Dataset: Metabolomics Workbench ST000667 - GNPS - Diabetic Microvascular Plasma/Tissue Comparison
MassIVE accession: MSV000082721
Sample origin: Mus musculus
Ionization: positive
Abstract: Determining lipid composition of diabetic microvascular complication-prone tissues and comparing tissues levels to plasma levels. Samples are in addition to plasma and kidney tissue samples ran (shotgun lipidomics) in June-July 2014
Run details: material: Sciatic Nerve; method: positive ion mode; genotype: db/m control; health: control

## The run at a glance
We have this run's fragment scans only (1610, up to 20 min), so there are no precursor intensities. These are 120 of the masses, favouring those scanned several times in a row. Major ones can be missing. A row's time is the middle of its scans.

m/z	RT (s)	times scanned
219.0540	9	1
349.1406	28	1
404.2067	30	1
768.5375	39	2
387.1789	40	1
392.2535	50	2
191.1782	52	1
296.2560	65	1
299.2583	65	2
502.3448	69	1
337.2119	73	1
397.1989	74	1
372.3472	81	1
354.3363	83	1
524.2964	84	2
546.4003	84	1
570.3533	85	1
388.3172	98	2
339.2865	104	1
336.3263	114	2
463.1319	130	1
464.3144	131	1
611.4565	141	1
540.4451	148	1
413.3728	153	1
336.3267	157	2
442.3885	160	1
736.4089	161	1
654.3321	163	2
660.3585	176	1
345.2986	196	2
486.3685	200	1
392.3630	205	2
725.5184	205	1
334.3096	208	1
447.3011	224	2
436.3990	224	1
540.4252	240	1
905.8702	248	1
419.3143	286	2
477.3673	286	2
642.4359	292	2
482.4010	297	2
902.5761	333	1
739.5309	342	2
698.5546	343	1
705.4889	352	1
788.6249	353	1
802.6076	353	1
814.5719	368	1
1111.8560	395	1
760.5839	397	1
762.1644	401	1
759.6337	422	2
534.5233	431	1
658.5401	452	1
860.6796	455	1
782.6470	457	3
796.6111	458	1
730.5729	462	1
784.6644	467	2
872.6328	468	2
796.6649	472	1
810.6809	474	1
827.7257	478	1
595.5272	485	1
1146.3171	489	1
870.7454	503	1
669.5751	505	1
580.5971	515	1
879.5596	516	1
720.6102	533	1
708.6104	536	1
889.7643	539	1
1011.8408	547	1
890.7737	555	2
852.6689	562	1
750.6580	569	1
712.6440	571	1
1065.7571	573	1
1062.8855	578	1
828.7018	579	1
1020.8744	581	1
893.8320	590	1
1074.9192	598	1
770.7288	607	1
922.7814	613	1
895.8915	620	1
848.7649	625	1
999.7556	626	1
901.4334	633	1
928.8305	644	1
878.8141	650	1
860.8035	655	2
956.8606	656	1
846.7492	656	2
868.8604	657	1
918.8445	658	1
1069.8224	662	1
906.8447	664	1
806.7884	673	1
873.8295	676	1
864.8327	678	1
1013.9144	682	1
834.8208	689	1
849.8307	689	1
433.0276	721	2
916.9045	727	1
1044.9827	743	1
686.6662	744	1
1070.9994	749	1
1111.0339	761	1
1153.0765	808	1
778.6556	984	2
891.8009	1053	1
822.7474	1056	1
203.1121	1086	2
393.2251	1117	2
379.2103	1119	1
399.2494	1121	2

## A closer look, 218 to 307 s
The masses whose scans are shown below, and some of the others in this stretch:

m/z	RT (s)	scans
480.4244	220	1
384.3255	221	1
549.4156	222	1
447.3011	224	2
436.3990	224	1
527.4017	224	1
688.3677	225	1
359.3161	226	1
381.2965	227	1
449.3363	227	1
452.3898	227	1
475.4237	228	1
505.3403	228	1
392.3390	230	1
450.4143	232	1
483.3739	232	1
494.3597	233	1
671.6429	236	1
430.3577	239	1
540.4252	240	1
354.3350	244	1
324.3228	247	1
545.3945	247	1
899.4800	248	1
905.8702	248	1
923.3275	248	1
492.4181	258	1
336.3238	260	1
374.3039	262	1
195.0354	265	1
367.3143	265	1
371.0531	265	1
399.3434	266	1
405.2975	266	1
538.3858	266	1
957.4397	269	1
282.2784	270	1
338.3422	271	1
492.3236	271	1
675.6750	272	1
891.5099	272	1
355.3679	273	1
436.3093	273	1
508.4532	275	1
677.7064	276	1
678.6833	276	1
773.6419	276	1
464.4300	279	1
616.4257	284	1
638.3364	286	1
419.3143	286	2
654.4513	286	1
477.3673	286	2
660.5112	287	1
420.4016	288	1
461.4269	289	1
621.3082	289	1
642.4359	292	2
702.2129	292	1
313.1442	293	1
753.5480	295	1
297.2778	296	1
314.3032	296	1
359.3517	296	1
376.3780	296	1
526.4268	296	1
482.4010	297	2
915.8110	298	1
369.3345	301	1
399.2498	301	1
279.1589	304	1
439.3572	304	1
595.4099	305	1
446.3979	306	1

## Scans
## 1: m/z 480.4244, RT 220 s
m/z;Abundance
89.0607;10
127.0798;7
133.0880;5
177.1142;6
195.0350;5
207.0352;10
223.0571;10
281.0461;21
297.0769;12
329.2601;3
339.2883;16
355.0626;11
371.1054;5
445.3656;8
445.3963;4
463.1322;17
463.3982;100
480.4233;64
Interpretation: Best ion formula, uncertain: C26H58NO6+. The call may need more than this one scan. Confidence 0.55.
Possible structures for C26H54O6 [M+NH4]+ (probability): CCCCCCCCCCCCCOCC(C)OCC(C)OCC(C)OCCOCCO (0.19); CCCCCCCCCCCCCCOCC(C)OCC(C)OCCOCCOCCO (0.03); other (0.78)
Fragment ions: 480.4233 = C26H58NO6+ precursor; 463.3982 = C26H55O6+ (loss of NH3)

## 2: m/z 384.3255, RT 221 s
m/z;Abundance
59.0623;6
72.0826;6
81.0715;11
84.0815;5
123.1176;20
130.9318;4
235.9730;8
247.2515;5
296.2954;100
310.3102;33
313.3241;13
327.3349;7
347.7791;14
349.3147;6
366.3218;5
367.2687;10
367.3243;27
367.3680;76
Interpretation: Fragments with one fitting formula: 123.1176 C9H15+, 84.0815 C5H10N+, 81.0715 C6H9+.

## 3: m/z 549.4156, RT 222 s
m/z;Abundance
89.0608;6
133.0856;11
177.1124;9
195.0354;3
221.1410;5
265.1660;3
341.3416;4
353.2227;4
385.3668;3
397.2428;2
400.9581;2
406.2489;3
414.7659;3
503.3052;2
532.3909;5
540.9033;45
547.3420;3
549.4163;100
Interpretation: Losses from the precursor: NH3 to 532.3909. Fragments with one fitting formula: 89.0608 C4H9O2+.

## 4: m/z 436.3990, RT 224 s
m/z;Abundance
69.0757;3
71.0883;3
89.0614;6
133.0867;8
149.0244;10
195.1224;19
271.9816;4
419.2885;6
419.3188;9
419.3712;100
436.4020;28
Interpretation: C24H54NO5+; most likely C24H50O5 as [M+NH4]+. No structure assigned. Confidence 0.97.
Possible structures for C24H50O5 [M+NH4]+ (probability): 2-[2-[2-(2-hexadecoxyethoxy)ethoxy]ethoxy]ethanol, CCCCCCCCCCCCCCCCOCCOCCOCCOCCO (0.46); other (0.54)
Fragment ions: 436.4020 = C24H54NO5+ precursor; 419.3712 = C24H51O5+ (loss of NH3); 195.1224 = C8H19O5+

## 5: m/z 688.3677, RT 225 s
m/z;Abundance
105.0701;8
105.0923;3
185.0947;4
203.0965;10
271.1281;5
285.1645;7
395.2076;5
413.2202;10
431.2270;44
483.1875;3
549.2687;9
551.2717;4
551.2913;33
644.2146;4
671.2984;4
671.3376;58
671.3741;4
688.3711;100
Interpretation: Tentative formulas, best first: C32H59NNaO11S+, score 0.24; C41H49F3N3O3+, score 0.09. Fragments with one fitting formula: 105.0701 C8H9+.

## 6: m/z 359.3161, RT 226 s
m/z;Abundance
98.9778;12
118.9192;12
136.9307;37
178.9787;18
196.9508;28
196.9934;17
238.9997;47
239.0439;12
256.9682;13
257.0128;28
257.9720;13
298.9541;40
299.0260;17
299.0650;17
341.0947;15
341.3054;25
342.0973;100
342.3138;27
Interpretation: Ion formula C21H43O4+; adduct and structure open. A better scan would help confirm this. Some main peaks are unassigned, so the spectrum may be mixed.

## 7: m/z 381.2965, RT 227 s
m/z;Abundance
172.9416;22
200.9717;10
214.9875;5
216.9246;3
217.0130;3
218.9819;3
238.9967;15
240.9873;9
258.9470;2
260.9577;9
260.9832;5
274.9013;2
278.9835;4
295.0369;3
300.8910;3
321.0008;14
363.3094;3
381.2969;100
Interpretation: Ion formula C21H42NaO4+; adduct and structure open. Another ion of the same compound would help confirm this.

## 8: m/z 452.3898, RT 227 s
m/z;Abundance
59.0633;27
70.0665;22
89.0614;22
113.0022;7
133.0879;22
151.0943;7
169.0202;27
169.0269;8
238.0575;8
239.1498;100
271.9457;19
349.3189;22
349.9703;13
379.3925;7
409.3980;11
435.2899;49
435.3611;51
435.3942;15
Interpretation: Ion formula C24H54NO6+; adduct and structure open. A better scan would help confirm this.

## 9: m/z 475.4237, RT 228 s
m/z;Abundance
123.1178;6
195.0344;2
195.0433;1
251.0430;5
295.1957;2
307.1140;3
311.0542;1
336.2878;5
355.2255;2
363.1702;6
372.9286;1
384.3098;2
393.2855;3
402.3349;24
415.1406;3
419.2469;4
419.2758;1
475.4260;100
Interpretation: Tentative formulas, best first: C30H55N2O2+, score 0.16. Fragments with one fitting formula: 123.1178 C9H15+.

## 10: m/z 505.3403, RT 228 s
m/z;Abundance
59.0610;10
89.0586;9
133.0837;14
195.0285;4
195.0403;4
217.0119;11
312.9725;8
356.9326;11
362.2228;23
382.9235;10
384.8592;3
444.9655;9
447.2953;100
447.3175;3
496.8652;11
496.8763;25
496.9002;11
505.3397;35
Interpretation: Fragments with one fitting formula: 89.0586 C4H9O2+, 59.0610 C2H7N2+.

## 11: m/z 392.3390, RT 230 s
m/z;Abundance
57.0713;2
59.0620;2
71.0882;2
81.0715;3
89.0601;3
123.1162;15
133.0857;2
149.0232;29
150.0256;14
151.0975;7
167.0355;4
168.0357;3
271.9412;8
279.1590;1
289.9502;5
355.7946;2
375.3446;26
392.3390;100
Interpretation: Fragments with one fitting formula: 89.0601 C4H9O2+, 81.0715 C6H9+, 59.0620 C2H7N2+, 57.0713 C4H9+.

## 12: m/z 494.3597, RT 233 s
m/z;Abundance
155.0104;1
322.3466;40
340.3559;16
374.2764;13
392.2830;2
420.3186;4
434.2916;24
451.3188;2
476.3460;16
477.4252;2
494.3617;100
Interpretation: Likely the lipid LPE O-20:1 (C25H52NO6P, [M+H]+). Confidence 0.87.
Fragment ions: 494.3617 = C25H53NO6P+ precursor; 451.3188 = C23H48O6P+ (loss of C2H5N); 340.3559 = C22H46NO+; 322.3466 = C22H44N+

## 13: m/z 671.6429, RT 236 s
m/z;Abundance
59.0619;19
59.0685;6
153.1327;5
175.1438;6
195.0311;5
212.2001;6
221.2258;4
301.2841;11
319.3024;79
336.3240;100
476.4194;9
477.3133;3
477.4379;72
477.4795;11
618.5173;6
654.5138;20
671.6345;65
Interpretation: Tentatively the lipid FA 22:2 amide (C22H41NO, [2M+H]+). Another ion of the same compound would help confirm this. Confidence 0.63.
Fragment ions: 477.4795 = C31H61N2O+; 336.3240 = C22H42NO+; 319.3024 = C22H39O+; 301.2841 = C17H37N2O2+; 212.2001 = C13H26NO+; 175.1438 = C8H19N2O2+; 59.0619 = C2H7N2+

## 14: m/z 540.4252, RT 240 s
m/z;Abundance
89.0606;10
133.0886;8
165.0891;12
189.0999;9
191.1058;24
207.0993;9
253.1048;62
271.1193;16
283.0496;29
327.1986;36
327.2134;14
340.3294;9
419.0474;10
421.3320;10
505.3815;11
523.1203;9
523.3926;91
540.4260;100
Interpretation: Best ion formula, uncertain: C31H58NO6+. The call may need more than this one scan.

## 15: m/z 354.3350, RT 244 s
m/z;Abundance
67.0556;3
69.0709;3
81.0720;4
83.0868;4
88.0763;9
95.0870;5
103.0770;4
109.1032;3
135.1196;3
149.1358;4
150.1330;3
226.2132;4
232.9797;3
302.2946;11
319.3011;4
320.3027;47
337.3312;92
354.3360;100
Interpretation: Best ion formula, uncertain: C22H44NO2+. Another ion of the same compound would help confirm this.

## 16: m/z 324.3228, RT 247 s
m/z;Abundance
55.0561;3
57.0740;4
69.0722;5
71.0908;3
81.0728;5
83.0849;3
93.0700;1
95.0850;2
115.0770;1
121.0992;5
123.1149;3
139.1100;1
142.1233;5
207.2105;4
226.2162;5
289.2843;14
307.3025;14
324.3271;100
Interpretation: Ion formula C21H42NO+; adduct and structure open. A better scan would help confirm this.

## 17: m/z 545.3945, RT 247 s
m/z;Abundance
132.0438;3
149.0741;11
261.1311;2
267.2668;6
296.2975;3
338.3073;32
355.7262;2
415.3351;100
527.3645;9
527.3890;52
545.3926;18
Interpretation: C29H57N2O5S+; most likely C29H56N2O5S as [M+H]+. No structure assigned. Confidence 0.94.
Possible structures for C29H56N2O5S [M+H]+ (probability): CCCCCCCCCCCCCCCCCC(=O)SCCNC(=O)CCNC(=O)C(O)C(C)(C)CO (in silico) (0.17); other (0.83)
Fragment ions: 527.3890 = C29H55N2O4S+ (loss of H2O); 338.3073 = C21H40NO2+; 267.2668 = C18H35O+; 149.0741 = C5H13N2OS+

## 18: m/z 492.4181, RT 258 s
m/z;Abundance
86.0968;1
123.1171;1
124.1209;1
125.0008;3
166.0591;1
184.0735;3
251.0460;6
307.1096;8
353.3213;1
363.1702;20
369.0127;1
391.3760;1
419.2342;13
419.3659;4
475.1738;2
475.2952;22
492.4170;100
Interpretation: Best ion formula, uncertain: C27H59NO4P+.

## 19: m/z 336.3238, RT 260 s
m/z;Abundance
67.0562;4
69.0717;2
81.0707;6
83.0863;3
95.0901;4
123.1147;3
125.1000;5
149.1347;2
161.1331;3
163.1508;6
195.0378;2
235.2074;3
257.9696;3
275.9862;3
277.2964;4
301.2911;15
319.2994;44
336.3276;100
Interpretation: Best ion formula, uncertain: C22H42NO+. Confidence 0.79.
Fragment ions: 336.3276 = C22H42NO+ precursor; 319.2994 = C22H39O+ (loss of NH3); 301.2911 = C22H37+ (loss of H2O + NH3); 235.2074 = C16H27O+; 161.1331 = C12H17+; 83.0863 = C6H11+; 81.0707 = C6H9+

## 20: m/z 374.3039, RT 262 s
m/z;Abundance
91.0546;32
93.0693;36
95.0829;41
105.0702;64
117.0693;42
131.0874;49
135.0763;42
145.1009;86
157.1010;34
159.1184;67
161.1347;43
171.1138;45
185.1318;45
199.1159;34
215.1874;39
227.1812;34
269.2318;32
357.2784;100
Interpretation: Tentative formulas, best first: C24H40NO2+, score 0.80. If C24H40NO2+: assigned ions: 357.2784 C24H37O2+, 227.1812 C17H23+, 185.1318 C14H17+, 159.1184 C12H15+, 157.1010 C12H13+, 145.1009 C11H13+, 117.0693 C9H9+, 105.0702 C8H9+, 93.0693 C7H9+, 91.0546 C7H7+. Losses from the precursor: NH3 to 357.2784.

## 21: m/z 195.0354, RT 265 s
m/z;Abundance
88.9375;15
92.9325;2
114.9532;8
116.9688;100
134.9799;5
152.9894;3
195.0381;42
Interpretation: Likely inorganic or metal-containing ion. Confidence 0.80.

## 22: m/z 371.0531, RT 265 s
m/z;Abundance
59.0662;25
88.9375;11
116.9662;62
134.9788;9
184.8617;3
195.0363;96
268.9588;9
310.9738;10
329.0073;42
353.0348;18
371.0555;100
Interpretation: Likely metal adduct ion. Confidence 0.78.

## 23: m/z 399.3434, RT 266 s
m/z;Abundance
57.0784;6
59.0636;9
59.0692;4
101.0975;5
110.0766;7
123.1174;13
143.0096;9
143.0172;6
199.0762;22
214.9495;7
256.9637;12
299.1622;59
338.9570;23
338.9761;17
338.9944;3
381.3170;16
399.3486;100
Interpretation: Fragments with one fitting formula: 123.1174 C9H15+, 101.0975 C6H13O+.

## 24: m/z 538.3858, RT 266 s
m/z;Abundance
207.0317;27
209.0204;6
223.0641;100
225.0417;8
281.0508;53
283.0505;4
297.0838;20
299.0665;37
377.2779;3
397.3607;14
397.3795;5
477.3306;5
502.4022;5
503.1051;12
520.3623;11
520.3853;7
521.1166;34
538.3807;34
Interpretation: Ion formula C27H57NO7P+; adduct and structure open.

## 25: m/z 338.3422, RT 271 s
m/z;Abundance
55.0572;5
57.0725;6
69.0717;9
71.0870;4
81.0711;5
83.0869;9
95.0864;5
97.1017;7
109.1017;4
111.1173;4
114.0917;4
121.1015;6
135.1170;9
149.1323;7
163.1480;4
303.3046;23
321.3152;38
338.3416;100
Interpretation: FA 22:1 amide, C22H43NO, [M+H]+ (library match).
Fragment ions: 338.3416 = C22H44NO+ precursor; 321.3152 = C22H41O+ (loss of NH3); 303.3046 = C22H39+ (loss of H2O + NH3); 163.1480 = C12H19+; 149.1323 = C11H17+; 135.1170 = C10H15+; 121.1015 = C9H13+; 114.0917 = C6H12NO+; 111.1173 = C8H15+; 109.1017 = C8H13+; 97.1017 = C7H13+; 95.0864 = C7H11+; 83.0869 = C6H11+; 81.0711 = C6H9+; 71.0870 = C5H11+

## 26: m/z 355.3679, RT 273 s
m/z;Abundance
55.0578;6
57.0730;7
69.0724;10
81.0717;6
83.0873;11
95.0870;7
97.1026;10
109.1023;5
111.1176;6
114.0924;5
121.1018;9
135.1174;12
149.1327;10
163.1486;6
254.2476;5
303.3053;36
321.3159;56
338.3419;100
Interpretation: Comes out with scan 25, and together they fit one molecule, C22H43NO, as [M+H]+ there and [M+NH4]+ here. So this ion is probably C22H47N2O+.
Fragment ions: 338.3419 = C22H44NO+ (loss of NH3); 254.2476 = C16H32NO+; 163.1486 = C12H19+; 149.1327 = C11H17+; 135.1174 = C10H15+; 121.1018 = C9H13+; 114.0924 = C6H12NO+; 111.1176 = C8H15+; 109.1023 = C8H13+; 97.1026 = C7H13+; 95.0870 = C7H11+

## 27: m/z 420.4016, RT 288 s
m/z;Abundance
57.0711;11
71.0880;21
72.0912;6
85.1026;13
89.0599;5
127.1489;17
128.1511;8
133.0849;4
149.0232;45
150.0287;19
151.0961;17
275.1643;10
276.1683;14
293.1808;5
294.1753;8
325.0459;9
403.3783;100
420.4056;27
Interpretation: C24H54NO4+; most likely C24H50O4 as [M+NH4]+. No structure assigned. Confidence 0.96.
Fragment ions: 420.4056 = C24H54NO4+ precursor; 403.3783 = C24H51O4+ (loss of NH3); 151.0961 = C6H15O4+; 127.1489 = C9H19+; 85.1026 = C6H13+; 57.0711 = C4H9+

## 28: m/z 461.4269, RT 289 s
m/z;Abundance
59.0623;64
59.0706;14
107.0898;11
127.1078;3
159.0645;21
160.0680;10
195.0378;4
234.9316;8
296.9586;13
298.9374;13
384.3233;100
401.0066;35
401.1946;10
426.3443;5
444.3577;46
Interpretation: Best ion formula, uncertain: C26H57N2O4+. Another ion of the same compound would help confirm this.

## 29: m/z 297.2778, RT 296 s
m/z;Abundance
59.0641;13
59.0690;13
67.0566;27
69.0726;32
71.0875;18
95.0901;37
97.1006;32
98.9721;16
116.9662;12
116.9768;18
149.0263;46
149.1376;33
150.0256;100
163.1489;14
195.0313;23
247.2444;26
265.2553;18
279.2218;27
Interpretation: Losses from the precursor: CH4O to 265.2553. Fragments with one fitting formula: 97.1006 C7H13+.

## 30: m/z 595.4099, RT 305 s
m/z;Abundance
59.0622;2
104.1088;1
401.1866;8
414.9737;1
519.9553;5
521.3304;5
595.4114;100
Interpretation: Ion formula C31H60N2NaO5S+; adduct and structure open. Another ion of the same compound would help confirm this.

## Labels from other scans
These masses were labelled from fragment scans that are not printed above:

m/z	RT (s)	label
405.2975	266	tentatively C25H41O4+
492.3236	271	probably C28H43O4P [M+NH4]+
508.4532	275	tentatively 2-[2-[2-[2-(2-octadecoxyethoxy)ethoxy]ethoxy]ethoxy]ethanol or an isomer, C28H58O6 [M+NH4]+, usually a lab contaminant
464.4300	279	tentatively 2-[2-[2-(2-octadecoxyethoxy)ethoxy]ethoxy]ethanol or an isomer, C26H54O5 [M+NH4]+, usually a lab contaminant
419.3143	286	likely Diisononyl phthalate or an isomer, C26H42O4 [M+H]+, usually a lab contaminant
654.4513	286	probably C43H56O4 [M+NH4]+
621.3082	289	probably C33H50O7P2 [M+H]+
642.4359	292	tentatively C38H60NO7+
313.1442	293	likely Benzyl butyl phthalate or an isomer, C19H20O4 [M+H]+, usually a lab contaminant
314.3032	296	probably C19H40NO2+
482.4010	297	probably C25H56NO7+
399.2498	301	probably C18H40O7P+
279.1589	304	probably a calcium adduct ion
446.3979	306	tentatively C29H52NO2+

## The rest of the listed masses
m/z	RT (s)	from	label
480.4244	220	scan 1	tentatively C26H58NO6+
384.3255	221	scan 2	no label
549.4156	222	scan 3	no label
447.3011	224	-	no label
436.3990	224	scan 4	probably C24H50O5 [M+NH4]+
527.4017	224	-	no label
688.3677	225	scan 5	no label
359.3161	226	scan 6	probably C21H43O4+ (the spectrum may be mixed)
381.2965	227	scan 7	probably C21H42NaO4+
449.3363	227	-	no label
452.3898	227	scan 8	probably C24H54NO6+
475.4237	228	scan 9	no label
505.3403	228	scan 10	no label
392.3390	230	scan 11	no label
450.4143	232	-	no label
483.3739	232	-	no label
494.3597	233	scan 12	likely LPE O-20:1, C25H52NO6P [M+H]+
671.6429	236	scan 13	tentatively FA 22:2 amide, C22H41NO [2M+H]+, usually a lab contaminant
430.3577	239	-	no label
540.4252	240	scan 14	tentatively C31H58NO6+
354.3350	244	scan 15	tentatively C22H44NO2+
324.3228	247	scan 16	probably C21H42NO+
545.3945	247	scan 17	probably C29H56N2O5S [M+H]+
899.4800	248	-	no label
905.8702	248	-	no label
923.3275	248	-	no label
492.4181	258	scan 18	tentatively C27H59NO4P+
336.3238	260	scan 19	tentatively C22H42NO+
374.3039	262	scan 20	no label
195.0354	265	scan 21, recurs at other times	probably an inorganic or metal-containing ion (perhaps background, or a peak's tail)
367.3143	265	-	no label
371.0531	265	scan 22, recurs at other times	probably a metal adduct ion (perhaps background, or a peak's tail)
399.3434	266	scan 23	no label
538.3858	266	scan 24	probably C27H57NO7P+
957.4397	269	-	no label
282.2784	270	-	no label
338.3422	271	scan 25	putatively FA 22:1 amide, C22H43NO [M+H]+, usually a lab contaminant
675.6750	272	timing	probably [2M+H]+ of the molecule that gives 338.3422 (putatively FA 22:1 amide), usually a lab contaminant
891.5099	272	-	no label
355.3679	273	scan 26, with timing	probably [M+NH4]+ of the molecule that gives 338.3422 (putatively FA 22:1 amide), usually a lab contaminant
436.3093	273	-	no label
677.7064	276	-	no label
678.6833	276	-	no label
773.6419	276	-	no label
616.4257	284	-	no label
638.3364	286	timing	probably [M+NH4]+ of the molecule that gives 621.3082 (C33H50O7P2)
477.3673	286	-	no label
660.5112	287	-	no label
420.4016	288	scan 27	probably C24H50O4 [M+NH4]+
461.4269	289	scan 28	tentatively C26H57N2O4+
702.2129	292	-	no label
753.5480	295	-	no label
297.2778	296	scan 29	no label
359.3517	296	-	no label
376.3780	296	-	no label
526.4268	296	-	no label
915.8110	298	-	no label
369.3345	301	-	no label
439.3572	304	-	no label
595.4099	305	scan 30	probably C31H60N2NaO5S+

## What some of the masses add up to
- At 271 s, 3 masses probably come from one molecule, putatively FA 22:1 amide (C22H43NO), usually a lab contaminant: 338.3422 [M+H]+, 355.3679 [M+NH4]+ and 675.6750 [2M+H]+.
- At 289 s, 2 masses probably come from one molecule, C33H50O7P2: 621.3082 [M+H]+ and 638.3364 [M+NH4]+.